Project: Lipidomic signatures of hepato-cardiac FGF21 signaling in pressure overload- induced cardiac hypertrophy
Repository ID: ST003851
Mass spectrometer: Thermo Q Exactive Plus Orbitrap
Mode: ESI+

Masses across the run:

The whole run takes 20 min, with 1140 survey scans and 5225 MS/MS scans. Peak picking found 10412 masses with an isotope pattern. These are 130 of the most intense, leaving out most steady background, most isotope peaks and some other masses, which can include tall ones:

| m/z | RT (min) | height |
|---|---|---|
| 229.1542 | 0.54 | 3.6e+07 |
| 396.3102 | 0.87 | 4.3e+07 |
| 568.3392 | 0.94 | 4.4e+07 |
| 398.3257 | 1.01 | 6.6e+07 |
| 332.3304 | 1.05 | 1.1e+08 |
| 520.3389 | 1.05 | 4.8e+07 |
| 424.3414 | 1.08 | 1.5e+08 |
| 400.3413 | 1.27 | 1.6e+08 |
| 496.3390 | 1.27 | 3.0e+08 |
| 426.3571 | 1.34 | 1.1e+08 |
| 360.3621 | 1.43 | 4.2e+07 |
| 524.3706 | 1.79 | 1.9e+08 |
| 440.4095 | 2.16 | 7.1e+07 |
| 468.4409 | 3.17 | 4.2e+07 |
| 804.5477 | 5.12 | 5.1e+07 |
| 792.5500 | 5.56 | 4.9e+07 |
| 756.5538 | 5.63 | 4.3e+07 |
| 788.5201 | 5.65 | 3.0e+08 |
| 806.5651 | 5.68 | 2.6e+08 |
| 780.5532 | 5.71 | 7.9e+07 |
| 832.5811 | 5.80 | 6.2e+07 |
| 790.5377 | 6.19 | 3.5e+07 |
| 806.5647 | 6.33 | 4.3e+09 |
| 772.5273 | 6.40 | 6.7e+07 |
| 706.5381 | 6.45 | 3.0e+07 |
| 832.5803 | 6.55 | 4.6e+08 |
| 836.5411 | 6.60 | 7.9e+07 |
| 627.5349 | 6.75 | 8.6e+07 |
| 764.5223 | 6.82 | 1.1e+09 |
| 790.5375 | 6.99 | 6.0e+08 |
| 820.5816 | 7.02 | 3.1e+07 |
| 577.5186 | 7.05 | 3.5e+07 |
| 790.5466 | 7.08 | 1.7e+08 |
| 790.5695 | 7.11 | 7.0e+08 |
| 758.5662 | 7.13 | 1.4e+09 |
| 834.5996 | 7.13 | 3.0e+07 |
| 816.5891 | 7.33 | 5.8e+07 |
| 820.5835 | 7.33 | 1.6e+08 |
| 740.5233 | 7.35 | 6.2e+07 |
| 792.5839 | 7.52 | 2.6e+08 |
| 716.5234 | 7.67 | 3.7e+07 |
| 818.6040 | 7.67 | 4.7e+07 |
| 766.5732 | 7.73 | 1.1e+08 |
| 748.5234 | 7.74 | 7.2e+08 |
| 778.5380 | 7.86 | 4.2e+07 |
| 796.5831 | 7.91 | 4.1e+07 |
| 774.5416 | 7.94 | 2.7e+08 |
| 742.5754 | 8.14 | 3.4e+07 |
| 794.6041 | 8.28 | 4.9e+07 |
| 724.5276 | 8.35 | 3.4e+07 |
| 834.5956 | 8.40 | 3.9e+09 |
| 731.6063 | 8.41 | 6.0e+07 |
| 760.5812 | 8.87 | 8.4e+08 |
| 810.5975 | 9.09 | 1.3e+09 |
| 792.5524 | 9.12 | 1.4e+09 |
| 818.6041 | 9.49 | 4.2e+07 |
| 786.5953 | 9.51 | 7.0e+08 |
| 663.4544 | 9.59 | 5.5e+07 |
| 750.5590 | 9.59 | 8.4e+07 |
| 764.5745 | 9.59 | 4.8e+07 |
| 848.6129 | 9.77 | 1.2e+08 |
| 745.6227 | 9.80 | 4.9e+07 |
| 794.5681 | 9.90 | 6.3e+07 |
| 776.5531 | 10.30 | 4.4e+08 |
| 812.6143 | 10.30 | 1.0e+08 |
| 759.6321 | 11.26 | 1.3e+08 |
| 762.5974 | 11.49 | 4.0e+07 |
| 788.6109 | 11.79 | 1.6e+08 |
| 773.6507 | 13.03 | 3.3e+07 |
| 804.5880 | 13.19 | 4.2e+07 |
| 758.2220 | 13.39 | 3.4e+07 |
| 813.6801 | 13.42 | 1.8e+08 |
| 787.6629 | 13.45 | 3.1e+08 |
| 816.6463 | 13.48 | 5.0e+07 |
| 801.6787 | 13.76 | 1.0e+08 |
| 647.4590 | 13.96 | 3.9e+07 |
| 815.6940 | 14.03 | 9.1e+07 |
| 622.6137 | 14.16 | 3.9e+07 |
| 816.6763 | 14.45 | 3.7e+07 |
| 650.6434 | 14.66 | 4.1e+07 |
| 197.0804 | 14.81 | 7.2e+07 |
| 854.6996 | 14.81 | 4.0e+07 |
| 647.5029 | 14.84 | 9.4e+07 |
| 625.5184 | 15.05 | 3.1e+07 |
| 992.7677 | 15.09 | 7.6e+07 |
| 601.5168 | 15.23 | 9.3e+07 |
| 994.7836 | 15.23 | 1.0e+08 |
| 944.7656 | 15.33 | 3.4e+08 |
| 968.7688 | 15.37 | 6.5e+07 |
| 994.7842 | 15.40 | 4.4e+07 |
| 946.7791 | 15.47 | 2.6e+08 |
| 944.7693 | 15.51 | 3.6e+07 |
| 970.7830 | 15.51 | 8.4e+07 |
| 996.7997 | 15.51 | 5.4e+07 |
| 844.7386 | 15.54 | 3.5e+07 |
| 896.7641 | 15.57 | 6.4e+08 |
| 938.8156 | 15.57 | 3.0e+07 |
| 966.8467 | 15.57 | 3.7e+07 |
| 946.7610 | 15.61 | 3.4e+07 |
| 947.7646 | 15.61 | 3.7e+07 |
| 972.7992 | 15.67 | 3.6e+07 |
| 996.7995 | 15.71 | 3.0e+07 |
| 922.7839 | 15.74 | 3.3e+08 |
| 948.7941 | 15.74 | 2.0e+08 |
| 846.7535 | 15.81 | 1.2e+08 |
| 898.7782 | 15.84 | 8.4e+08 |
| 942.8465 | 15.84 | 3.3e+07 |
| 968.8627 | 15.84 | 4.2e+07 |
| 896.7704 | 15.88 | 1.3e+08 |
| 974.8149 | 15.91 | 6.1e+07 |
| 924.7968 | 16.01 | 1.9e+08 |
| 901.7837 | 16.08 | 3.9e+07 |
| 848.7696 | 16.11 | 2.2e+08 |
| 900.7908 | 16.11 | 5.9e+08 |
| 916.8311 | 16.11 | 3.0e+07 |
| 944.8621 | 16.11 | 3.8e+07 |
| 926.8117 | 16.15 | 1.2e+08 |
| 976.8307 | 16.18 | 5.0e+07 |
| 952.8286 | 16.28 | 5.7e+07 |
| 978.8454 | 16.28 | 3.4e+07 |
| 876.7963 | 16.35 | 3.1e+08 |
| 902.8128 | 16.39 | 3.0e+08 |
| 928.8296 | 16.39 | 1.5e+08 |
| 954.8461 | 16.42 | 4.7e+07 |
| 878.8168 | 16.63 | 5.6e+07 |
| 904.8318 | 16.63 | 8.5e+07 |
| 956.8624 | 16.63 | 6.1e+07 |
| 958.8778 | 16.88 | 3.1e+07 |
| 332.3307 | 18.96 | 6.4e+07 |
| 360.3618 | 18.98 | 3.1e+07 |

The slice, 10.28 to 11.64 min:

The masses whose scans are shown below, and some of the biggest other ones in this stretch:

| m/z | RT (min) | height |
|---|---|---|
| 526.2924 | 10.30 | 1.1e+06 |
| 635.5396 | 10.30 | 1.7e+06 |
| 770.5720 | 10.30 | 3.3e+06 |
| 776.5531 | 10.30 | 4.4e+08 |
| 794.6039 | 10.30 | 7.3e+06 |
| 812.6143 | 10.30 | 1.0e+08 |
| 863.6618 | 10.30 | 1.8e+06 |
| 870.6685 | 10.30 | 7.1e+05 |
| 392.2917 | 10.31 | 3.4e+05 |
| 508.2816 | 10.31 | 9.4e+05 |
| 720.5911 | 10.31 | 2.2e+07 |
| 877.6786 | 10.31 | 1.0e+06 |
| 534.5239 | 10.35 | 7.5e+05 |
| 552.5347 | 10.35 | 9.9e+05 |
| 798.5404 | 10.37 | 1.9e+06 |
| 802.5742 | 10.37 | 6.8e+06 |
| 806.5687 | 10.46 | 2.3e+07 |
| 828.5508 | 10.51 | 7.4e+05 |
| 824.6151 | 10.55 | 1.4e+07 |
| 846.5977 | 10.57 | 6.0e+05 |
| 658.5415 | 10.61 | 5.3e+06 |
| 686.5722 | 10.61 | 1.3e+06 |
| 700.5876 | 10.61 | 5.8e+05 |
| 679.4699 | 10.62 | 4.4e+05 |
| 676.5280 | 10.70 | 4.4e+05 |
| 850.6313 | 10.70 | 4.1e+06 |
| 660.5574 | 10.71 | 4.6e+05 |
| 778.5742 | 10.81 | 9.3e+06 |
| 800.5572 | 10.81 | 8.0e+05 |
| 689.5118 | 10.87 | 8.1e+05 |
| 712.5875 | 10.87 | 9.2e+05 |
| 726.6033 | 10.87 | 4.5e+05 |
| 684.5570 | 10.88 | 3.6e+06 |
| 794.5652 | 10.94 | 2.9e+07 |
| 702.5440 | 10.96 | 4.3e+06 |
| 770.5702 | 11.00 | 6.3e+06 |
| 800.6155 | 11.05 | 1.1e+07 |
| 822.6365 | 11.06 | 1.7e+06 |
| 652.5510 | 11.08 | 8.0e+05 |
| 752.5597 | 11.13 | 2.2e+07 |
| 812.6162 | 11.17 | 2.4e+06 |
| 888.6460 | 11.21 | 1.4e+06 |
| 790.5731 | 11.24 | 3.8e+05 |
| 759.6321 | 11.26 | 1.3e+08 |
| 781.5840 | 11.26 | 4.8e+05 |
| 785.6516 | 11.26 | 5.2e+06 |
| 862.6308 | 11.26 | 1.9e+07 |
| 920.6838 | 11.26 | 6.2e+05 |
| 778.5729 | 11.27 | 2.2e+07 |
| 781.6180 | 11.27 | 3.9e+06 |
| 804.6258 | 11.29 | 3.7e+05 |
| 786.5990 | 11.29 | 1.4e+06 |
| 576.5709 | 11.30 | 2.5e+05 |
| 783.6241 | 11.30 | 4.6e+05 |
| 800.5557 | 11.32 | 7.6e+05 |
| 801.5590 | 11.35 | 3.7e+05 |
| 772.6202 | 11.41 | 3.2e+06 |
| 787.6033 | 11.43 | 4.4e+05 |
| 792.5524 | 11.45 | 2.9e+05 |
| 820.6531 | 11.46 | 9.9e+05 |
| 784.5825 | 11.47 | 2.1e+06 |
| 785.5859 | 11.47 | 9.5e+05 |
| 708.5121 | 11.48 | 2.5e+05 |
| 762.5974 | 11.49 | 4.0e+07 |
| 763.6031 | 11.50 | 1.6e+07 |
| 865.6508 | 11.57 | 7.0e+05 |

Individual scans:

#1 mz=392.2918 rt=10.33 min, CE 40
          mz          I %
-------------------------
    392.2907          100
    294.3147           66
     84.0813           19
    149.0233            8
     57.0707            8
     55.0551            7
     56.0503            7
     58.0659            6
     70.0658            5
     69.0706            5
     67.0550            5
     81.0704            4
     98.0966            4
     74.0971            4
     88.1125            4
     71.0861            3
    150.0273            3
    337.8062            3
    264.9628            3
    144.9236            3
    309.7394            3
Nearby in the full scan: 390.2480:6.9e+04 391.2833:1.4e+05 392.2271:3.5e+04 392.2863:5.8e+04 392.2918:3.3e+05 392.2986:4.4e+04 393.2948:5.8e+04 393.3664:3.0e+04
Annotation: Low-mass fragments fit 98.0966 C6H12N+, 88.1125 C5H14N+, 84.0813 C5H10N+, 81.0704 C6H9+, 74.0971 C4H12N+, 71.0861 C5H11+, 70.0658 C4H8N+, 69.0706 C5H9+, 67.0550 C5H7+, 58.0659 C3H8N+, 57.0707 C4H9+, 56.0503 C3H6N+, 55.0551 C4H7+. Possible markers: 84.0813 (lysine or pipecolate immonium). No confident formula. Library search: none.

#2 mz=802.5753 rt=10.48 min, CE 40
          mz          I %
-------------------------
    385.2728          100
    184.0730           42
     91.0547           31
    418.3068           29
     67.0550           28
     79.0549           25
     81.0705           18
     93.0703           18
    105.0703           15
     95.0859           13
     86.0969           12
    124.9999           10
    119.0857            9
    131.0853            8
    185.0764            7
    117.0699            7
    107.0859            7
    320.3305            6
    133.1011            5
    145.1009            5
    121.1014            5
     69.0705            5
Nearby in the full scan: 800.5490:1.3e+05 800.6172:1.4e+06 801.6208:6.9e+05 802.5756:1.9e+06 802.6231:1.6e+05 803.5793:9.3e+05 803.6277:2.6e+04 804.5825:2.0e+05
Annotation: Ion formula C47H81NO7P+; adduct and structure open. Likely class: Glycerophospholipids.
Peaks:
  418.3068: C26H42O4+•
  320.3305: C22H42N+
  184.0730: C5H15NO4P+
  145.1009: C11H13+
  133.1011: C10H13+
  131.0853: C10H11+
  124.9999: C2H6O4P+
  121.1014: C9H13+
  119.0857: C9H11+
  117.0699: C9H9+
  107.0859: C8H11+
  105.0703: C8H9+
  95.0859: C7H11+
  93.0703: C7H9+
  91.0547: C7H7+
  86.0969: C5H12N+
  81.0705: C6H9+
  79.0549: C6H7+
  69.0705: C5H9+
  67.0550: C5H7+

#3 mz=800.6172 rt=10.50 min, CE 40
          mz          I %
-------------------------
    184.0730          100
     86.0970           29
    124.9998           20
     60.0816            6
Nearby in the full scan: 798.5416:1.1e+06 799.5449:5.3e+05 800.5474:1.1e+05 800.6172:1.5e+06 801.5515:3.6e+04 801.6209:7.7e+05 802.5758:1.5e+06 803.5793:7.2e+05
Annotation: Ion formula C45H87NO8P+; adduct and structure open. Likely class: Glycerophospholipids.
Peaks:
  184.0730: C5H15NO4P+
  124.9998: C2H6O4P+
  86.0970: C5H12N+
  60.0816: C3H10N+

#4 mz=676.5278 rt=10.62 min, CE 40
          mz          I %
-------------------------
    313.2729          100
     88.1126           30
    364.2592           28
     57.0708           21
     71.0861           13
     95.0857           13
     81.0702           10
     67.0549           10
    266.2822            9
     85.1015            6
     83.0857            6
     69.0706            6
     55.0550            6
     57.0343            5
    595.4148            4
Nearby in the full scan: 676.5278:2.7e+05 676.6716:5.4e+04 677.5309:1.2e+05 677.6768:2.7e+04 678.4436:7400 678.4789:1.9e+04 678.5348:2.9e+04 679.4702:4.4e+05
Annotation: Ion C37H75NO7P+, likely [M+H]+ of C37H74NO7P; structure open. Likely class: Glycerophospholipids.
Peaks:
  313.2729: C19H37O3+
  95.0857: C7H11+
  88.1126: C5H14N+
  85.1015: C6H13+
  83.0857: C6H11+
  81.0702: C6H9+
  71.0861: C5H11+
  69.0706: C5H9+
  67.0549: C5H7+
  57.0708: C4H9+
  57.0343: C3H5O+
  55.0550: C4H7+

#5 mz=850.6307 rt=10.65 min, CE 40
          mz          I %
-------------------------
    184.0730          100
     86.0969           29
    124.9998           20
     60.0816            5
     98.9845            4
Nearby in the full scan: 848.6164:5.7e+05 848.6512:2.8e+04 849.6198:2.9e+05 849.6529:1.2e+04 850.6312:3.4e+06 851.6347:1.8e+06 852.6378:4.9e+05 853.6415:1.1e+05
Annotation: Ion formula C49H89NO8P+; adduct and structure open. Likely class: Glycerophospholipids.
Peaks:
  184.0730: C5H15NO4P+
  124.9998: C2H6O4P+
  98.9845: H4O4P+
  86.0969: C5H12N+
  60.0816: C3H10N+

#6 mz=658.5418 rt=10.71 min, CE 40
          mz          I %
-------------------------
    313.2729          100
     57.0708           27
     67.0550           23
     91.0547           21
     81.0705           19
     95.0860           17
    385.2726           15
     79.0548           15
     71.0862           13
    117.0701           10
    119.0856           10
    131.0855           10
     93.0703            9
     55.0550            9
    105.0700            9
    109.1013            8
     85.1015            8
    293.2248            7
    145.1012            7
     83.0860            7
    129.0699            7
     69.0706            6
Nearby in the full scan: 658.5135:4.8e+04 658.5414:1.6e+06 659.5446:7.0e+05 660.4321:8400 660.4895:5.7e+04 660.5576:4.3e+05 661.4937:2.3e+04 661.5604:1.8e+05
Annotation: Ion C41H72NO5+, likely [M+NH4]+ of C41H68O5; structure open. Likely class: Glycerolipids.
Peaks:
  385.2726: C25H37O3+
  313.2729: C19H37O3+
  145.1012: C11H13+
  131.0855: C10H11+
  129.0699: C10H9+
  119.0856: C9H11+
  117.0701: C9H9+
  109.1013: C8H13+
  105.0700: C8H9+
  95.0860: C7H11+
  93.0703: C7H9+
  91.0547: C7H7+
  85.1015: C6H13+
  83.0860: C6H11+
  81.0705: C6H9+
  79.0548: C6H7+
  71.0862: C5H11+
  69.0706: C5H9+
  67.0550: C5H7+
  57.0708: C4H9+
  55.0550: C4H7+

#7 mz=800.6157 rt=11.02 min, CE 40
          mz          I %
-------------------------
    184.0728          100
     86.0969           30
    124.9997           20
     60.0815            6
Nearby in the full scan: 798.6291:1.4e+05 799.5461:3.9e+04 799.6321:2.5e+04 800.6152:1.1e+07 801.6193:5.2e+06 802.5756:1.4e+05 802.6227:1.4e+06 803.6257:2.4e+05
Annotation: Ion formula C45H87NO8P+; adduct and structure open. Likely class: Glycerophospholipids.
Peaks:
  184.0728: C5H15NO4P+
  124.9997: C2H6O4P+
  86.0969: C5H12N+
  60.0815: C3H10N+

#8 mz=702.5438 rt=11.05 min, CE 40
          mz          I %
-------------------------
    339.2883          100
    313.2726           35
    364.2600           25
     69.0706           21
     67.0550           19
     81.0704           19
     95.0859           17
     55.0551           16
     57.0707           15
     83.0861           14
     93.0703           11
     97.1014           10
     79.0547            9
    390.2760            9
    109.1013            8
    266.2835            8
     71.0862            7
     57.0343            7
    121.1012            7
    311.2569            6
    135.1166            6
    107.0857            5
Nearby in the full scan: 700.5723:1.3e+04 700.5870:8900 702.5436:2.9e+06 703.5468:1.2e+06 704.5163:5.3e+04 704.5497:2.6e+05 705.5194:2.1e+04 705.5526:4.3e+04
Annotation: Ion formula C39H77NO7P+; adduct and structure open. Likely class: Glycerophospholipids.
Peaks:
  390.2760: C20H41NO4P+
  364.2600: C22H36O4+•
  266.2835: C18H36N+
  135.1166: C10H15+
  121.1012: C9H13+
  109.1013: C8H13+
  107.0857: C8H11+
  97.1014: C7H13+
  95.0859: C7H11+
  93.0703: C7H9+
  83.0861: C6H11+
  81.0704: C6H9+
  79.0547: C6H7+
  71.0862: C5H11+
  69.0706: C5H9+
  67.0550: C5H7+
  57.0707: C4H9+
  57.0343: C3H5O+
  55.0551: C4H7+

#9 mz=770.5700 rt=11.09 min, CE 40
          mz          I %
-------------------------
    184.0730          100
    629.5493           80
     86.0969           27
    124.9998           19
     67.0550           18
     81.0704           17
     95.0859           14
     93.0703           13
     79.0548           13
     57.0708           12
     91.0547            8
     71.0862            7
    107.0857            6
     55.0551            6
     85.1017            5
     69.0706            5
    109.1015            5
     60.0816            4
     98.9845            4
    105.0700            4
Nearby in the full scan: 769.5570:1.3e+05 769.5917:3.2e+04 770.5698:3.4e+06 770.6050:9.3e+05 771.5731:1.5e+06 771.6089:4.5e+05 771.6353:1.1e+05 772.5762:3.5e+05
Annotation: Ion formula C43H81NO8P+; adduct and structure open. Likely class: Glycerophospholipids.
Peaks:
  629.5493: C41H73O4+
  184.0730: C5H15NO4P+
  124.9998: C2H6O4P+
  109.1015: C8H13+
  107.0857: C8H11+
  105.0700: C8H9+
  98.9845: H4O4P+
  95.0859: C7H11+
  93.0703: C7H9+
  91.0547: C7H7+
  86.0969: C5H12N+
  85.1017: C6H13+
  81.0704: C6H9+
  79.0548: C6H7+
  71.0862: C5H11+
  69.0706: C5H9+
  67.0550: C5H7+
  60.0816: C3H10N+
  57.0708: C4H9+
  55.0551: C4H7+

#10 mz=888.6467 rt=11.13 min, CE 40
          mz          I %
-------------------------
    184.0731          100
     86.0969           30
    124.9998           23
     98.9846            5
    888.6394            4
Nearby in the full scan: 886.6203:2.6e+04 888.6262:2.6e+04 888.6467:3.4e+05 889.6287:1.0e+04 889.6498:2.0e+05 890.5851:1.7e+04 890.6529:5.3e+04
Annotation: Level 3: PC 44:7 | C52H90NO8P | [M+H]+. Only the total of carbons and double bonds is known.
Peaks:
  184.0731: C5H15NO4P+
  124.9998: C2H6O4P+
  98.9846: H4O4P+
  86.0969: C5H12N+

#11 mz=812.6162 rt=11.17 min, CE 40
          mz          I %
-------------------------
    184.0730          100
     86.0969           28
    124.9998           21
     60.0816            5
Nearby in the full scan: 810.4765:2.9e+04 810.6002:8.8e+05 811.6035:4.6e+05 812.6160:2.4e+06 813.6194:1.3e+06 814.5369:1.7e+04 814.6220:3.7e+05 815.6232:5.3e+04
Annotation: Level 3: PC 38:3 | C46H86NO8P | [M+H]+. Only the total of carbons and double bonds is known.
Peaks:
  184.0730: C5H15NO4P+
  124.9998: C2H6O4P+
  86.0969: C5H12N+
  60.0816: C3H10N+

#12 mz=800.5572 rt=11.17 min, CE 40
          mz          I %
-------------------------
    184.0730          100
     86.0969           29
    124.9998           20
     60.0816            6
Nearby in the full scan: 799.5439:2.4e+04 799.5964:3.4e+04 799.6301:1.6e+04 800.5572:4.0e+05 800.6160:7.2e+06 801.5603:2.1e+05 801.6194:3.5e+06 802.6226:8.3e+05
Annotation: Ion formula C45H80NNaO7P+; adduct and structure open. Likely class: Glycerophospholipids. This ion alone may not settle the call.
Peaks:
  86.0969: C5H12N+
  60.0816: C3H10N+

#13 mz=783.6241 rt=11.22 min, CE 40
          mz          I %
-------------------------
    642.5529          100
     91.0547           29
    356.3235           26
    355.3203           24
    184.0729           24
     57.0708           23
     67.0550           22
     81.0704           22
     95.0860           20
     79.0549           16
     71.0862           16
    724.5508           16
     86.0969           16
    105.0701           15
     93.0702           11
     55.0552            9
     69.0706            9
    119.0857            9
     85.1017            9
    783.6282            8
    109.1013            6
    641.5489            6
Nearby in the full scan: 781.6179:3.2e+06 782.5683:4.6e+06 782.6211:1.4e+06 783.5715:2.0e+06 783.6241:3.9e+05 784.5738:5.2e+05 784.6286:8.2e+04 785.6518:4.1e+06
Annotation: A weak lead: SM 38:1;O2, C43H87N2O6P, [M+Na]+. The selected precursor is its M+2 isotope peak. The spectrum may be mixed.

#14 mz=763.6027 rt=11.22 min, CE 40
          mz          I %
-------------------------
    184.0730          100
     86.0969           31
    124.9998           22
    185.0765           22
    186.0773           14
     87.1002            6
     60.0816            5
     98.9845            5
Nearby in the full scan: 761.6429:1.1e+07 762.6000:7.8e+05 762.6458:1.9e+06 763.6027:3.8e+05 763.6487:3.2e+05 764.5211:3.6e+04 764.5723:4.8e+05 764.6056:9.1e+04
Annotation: Likely the lipid PC 34:0 (C42H84NO8P, [M+H]+). The selected precursor is its M+1 isotope peak.

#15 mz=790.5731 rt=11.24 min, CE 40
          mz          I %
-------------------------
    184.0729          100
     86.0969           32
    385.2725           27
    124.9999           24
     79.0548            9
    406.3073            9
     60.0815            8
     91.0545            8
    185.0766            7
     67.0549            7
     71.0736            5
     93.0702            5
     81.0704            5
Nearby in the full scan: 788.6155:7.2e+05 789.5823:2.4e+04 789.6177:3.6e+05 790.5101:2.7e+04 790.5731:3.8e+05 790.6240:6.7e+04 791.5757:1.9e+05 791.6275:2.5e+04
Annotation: Lipid: PC O-38:7 (C46H80NO7P, [M+H]+).
Peaks:
  406.3073: C21H45NO4P+
  385.2725: C18H42O6P+
  184.0729: C5H15NO4P+
  124.9999: C2H6O4P+
  93.0702: C7H9+
  91.0545: C7H7+
  86.0969: C5H12N+
  81.0704: C6H9+
  79.0548: C6H7+
  67.0549: C5H7+
  60.0815: C3H10N+

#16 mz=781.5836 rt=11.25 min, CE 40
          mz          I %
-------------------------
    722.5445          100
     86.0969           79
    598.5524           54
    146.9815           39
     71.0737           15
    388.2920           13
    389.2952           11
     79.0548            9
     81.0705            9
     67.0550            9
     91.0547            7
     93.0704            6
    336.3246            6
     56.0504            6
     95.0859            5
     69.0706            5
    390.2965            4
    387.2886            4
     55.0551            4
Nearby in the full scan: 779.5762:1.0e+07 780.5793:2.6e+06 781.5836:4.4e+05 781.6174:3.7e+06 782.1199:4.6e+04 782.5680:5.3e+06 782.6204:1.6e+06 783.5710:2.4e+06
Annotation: Low-mass fragments fit 95.0859 C7H11+, 93.0704 C7H9+, 91.0547 C7H7+, 86.0969 C5H12N+, 81.0705 C6H9+, 79.0548 C6H7+, 67.0550 C5H7+, 56.0504 C3H6N+. No confident formula. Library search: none. The spectrum may be mixed.

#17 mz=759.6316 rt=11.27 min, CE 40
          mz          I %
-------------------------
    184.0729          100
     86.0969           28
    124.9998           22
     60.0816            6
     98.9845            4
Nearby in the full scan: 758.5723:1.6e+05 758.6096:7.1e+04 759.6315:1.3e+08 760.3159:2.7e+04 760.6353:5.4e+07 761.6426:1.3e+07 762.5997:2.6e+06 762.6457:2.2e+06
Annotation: [M+H]+ of SM 38:1;O2, C43H87N2O6P.
Peaks:
  184.0729: C5H15NO4P+
  124.9998: C2H6O4P+
  98.9845: H4O4P+
  86.0969: C5H12N+
  60.0816: C3H10N+

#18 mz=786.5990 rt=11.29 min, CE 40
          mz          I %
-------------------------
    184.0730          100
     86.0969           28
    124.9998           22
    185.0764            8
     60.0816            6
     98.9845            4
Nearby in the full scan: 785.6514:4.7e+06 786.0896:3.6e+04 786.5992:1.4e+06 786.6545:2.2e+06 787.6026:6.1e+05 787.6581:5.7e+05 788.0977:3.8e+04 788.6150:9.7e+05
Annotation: Ion formula C44H85NO8P+; adduct and structure open. Likely class: Glycerophospholipids.
Peaks:
  184.0730: C5H15NO4P+
  124.9998: C2H6O4P+
  98.9845: H4O4P+
  86.0969: C5H12N+
  60.0816: C3H10N+

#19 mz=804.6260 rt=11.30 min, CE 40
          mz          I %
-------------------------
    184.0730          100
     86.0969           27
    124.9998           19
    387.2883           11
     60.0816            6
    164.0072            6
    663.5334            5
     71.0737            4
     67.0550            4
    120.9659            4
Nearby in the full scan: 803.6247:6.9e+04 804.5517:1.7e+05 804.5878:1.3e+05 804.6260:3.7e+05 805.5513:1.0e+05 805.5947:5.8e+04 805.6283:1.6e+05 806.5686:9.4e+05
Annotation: Ion formula probably C48H87NO6P+. This ion alone may not settle the call.
Peaks:
  387.2883: C25H39O3+
  184.0730: C5H15NO4P+
  124.9998: C2H6O4P+
  86.0969: C5H12N+
  67.0550: C5H7+
  60.0816: C3H10N+

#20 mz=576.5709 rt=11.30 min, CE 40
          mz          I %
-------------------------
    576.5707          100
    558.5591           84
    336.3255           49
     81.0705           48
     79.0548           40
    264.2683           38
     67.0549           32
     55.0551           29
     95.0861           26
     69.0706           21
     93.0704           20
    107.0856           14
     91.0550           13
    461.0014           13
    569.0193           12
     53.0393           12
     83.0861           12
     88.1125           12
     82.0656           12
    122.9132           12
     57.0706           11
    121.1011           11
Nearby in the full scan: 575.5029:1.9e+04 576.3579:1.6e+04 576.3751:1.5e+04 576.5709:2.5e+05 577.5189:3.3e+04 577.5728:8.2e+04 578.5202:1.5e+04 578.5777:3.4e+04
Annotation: Fragments are those of a ceramide. Mass fits Cer 18:1;O2/20:0, C38H75NO3, as [M+H-H2O]+.
Peaks:
  576.5707: precursor
  336.3255: C22H42NO+
  264.2683: C18H34N+
  121.1011: C9H13+
  107.0856: C8H11+
  95.0861: C7H11+
  93.0704: C7H9+
  91.0550: C7H7+
  88.1125: C5H14N+
  83.0861: C6H11+
  82.0656: C5H8N+
  81.0705: C6H9+
  79.0548: C6H7+
  69.0706: C5H9+
  67.0549: C5H7+
  57.0706: C4H9+
  55.0551: C4H7+
  53.0393: C4H5+

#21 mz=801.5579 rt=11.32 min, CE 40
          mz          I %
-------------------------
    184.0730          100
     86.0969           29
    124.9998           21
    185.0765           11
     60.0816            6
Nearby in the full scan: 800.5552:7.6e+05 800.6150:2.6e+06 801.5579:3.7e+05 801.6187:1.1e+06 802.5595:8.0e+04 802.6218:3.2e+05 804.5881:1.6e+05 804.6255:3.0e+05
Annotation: Low-mass fragments fit 86.0969 C5H12N+, 60.0816 C3H10N+. No confident formula. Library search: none. The spectrum may be mixed.

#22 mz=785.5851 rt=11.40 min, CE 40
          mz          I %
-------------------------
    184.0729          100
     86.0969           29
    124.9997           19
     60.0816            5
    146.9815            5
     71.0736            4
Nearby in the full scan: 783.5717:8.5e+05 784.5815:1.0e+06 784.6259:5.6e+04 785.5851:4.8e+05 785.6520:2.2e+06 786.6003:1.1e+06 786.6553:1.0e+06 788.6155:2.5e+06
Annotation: Ion formula C42H84NNaO8P+; adduct and structure open. Likely class: Glycerophospholipids. The selected precursor is its M+1 isotope peak. The spectrum may be mixed.

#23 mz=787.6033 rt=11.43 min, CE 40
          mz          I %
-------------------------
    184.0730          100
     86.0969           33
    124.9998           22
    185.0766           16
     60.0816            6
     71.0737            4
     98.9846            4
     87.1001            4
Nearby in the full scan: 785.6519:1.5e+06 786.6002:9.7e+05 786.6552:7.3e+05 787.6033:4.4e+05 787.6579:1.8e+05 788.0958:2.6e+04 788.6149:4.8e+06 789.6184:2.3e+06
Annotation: Ion formula C44H85NO8P+; adduct and structure open. Likely class: Glycerophospholipids. The selected precursor is its M+1 isotope peak.

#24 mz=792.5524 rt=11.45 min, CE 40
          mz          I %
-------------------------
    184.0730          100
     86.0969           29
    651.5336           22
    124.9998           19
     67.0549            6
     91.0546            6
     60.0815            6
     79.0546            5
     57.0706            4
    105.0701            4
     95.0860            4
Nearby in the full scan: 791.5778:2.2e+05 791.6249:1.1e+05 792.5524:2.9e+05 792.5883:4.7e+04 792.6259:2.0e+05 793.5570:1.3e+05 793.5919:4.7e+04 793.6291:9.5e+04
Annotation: Ion formula probably C45H79NO8P+. Likely class: Glycerophospholipids.
Peaks:
  184.0730: C5H15NO4P+
  124.9998: C2H6O4P+
  105.0701: C8H9+
  95.0860: C7H11+
  91.0546: C7H7+
  86.0969: C5H12N+
  79.0546: C6H7+
  67.0549: C5H7+
  60.0815: C3H10N+
  57.0706: C4H9+

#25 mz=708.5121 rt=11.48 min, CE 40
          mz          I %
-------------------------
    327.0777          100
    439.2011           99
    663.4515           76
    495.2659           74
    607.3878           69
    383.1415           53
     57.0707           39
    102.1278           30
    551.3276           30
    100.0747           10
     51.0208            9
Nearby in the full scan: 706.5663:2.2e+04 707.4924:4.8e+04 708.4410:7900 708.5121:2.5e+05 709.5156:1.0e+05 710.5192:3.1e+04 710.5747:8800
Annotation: Low-mass fragments fit 102.1278 C6H16N+, 57.0707 C4H9+. No confident formula. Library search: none.

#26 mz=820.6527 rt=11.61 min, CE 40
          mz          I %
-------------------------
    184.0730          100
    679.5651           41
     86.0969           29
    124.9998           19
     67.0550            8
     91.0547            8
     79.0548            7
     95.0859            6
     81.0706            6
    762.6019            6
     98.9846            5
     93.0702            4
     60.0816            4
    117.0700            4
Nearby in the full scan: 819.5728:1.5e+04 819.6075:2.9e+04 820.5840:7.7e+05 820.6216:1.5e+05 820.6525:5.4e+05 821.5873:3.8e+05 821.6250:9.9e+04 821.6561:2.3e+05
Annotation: Low-mass fragments fit 95.0859 C7H11+, 91.0547 C7H7+, 86.0969 C5H12N+, 81.0706 C6H9+, 79.0548 C6H7+, 67.0550 C5H7+. No confident formula. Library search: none. The spectrum may be mixed.

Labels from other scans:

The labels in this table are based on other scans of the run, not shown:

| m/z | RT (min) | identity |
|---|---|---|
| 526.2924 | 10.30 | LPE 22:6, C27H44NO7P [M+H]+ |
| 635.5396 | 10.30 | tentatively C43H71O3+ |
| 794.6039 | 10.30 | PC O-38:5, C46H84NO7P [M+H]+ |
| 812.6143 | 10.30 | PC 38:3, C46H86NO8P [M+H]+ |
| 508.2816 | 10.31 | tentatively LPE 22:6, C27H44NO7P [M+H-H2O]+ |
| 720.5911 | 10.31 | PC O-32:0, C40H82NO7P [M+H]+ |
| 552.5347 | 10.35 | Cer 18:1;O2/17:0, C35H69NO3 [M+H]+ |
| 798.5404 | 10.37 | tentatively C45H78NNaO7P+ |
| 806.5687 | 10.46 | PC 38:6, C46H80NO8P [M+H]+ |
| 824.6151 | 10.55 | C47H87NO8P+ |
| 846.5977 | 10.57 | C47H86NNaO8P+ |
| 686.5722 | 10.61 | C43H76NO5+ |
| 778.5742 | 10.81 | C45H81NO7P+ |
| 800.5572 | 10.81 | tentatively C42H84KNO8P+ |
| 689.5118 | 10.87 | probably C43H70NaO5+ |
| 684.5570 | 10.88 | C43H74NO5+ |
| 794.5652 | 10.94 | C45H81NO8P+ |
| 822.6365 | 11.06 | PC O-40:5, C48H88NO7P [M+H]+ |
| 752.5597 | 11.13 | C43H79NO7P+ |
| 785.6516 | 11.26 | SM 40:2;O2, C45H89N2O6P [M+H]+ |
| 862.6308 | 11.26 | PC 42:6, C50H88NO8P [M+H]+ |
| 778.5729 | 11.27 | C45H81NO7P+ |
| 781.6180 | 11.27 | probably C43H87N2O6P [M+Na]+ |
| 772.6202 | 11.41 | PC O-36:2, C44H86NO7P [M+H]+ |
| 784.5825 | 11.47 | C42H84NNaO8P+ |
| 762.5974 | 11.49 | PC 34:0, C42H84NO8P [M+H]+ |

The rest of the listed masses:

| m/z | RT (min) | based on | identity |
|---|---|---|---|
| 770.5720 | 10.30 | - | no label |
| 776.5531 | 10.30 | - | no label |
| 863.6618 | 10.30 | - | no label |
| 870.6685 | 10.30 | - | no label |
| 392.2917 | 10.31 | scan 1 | no label |
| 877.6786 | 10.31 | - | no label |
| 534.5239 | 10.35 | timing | probably [M+H-H2O]+ of the molecule that gives 552.5347 (Cer 18:1;O2/17:0) |
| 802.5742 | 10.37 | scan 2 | C47H81NO7P+ |
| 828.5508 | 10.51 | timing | probably [M+Na]+ of the molecule that gives 806.5687 (PC 38:6) |
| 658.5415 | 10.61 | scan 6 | probably C41H68O5 [M+NH4]+ |
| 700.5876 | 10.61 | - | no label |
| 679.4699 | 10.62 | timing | probably [M+K]+ of the molecule that gives 658.5415 (C41H68O5) |
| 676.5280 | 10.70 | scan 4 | probably C37H74NO7P [M+H]+ |
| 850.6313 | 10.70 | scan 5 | C49H89NO8P+ |
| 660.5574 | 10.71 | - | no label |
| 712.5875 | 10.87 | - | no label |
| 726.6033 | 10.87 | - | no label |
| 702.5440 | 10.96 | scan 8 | C39H77NO7P+ |
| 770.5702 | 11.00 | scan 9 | C43H81NO8P+ |
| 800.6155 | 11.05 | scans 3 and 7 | C45H87NO8P+ |
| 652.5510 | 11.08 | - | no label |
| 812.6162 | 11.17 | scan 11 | PC 38:3, C46H86NO8P [M+H]+ |
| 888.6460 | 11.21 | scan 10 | PC 44:7, C52H90NO8P [M+H]+ |
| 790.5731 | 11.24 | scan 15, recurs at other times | PC O-38:7, C46H80NO7P [M+H]+ (perhaps background, or a peak's tail) |
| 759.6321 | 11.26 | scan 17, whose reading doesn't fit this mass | no label |
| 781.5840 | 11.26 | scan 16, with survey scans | probably an isotope peak of 778.5729 |
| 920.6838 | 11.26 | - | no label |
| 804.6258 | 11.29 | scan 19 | tentatively C48H87NO6P+ |
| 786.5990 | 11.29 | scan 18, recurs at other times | C44H85NO8P+ (perhaps background, or a peak's tail) |
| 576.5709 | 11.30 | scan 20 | Cer 18:1;O2/20:0, C38H75NO3 [M+H-H2O]+ |
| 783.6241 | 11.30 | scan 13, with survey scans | probably an isotope peak of 781.6180 |
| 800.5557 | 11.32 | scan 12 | probably C45H80NNaO7P+ |
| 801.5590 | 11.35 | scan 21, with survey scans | probably an isotope peak of 800.5557 |
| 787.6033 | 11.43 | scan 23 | perhaps an isotope peak of C44H85NO8P+ |
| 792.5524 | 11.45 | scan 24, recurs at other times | tentatively C45H79NO8P+ (perhaps background, or a peak's tail) |
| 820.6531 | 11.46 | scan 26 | no label |
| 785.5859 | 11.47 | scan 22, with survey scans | probably an isotope peak of 784.5825 |
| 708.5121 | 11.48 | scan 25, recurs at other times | no label (perhaps background, or a peak's tail) |
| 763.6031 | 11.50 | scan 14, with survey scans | probably an isotope peak of 762.5974 |
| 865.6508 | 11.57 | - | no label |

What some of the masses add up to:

- At 10.35 min, 2 masses probably come from one molecule, Cer 18:1;O2/17:0 (C35H69NO3): 552.5347 [M+H]+ and 534.5239 [M+H-H2O]+.
- At 10.46 min, 2 masses probably come from one molecule, PC 38:6 (C46H80NO8P): 806.5687 [M+H]+ and 828.5508 [M+Na]+.
- At 10.61 min, 2 masses probably come from one molecule, C41H68O5: 658.5415 [M+NH4]+ and 679.4699 [M+K]+.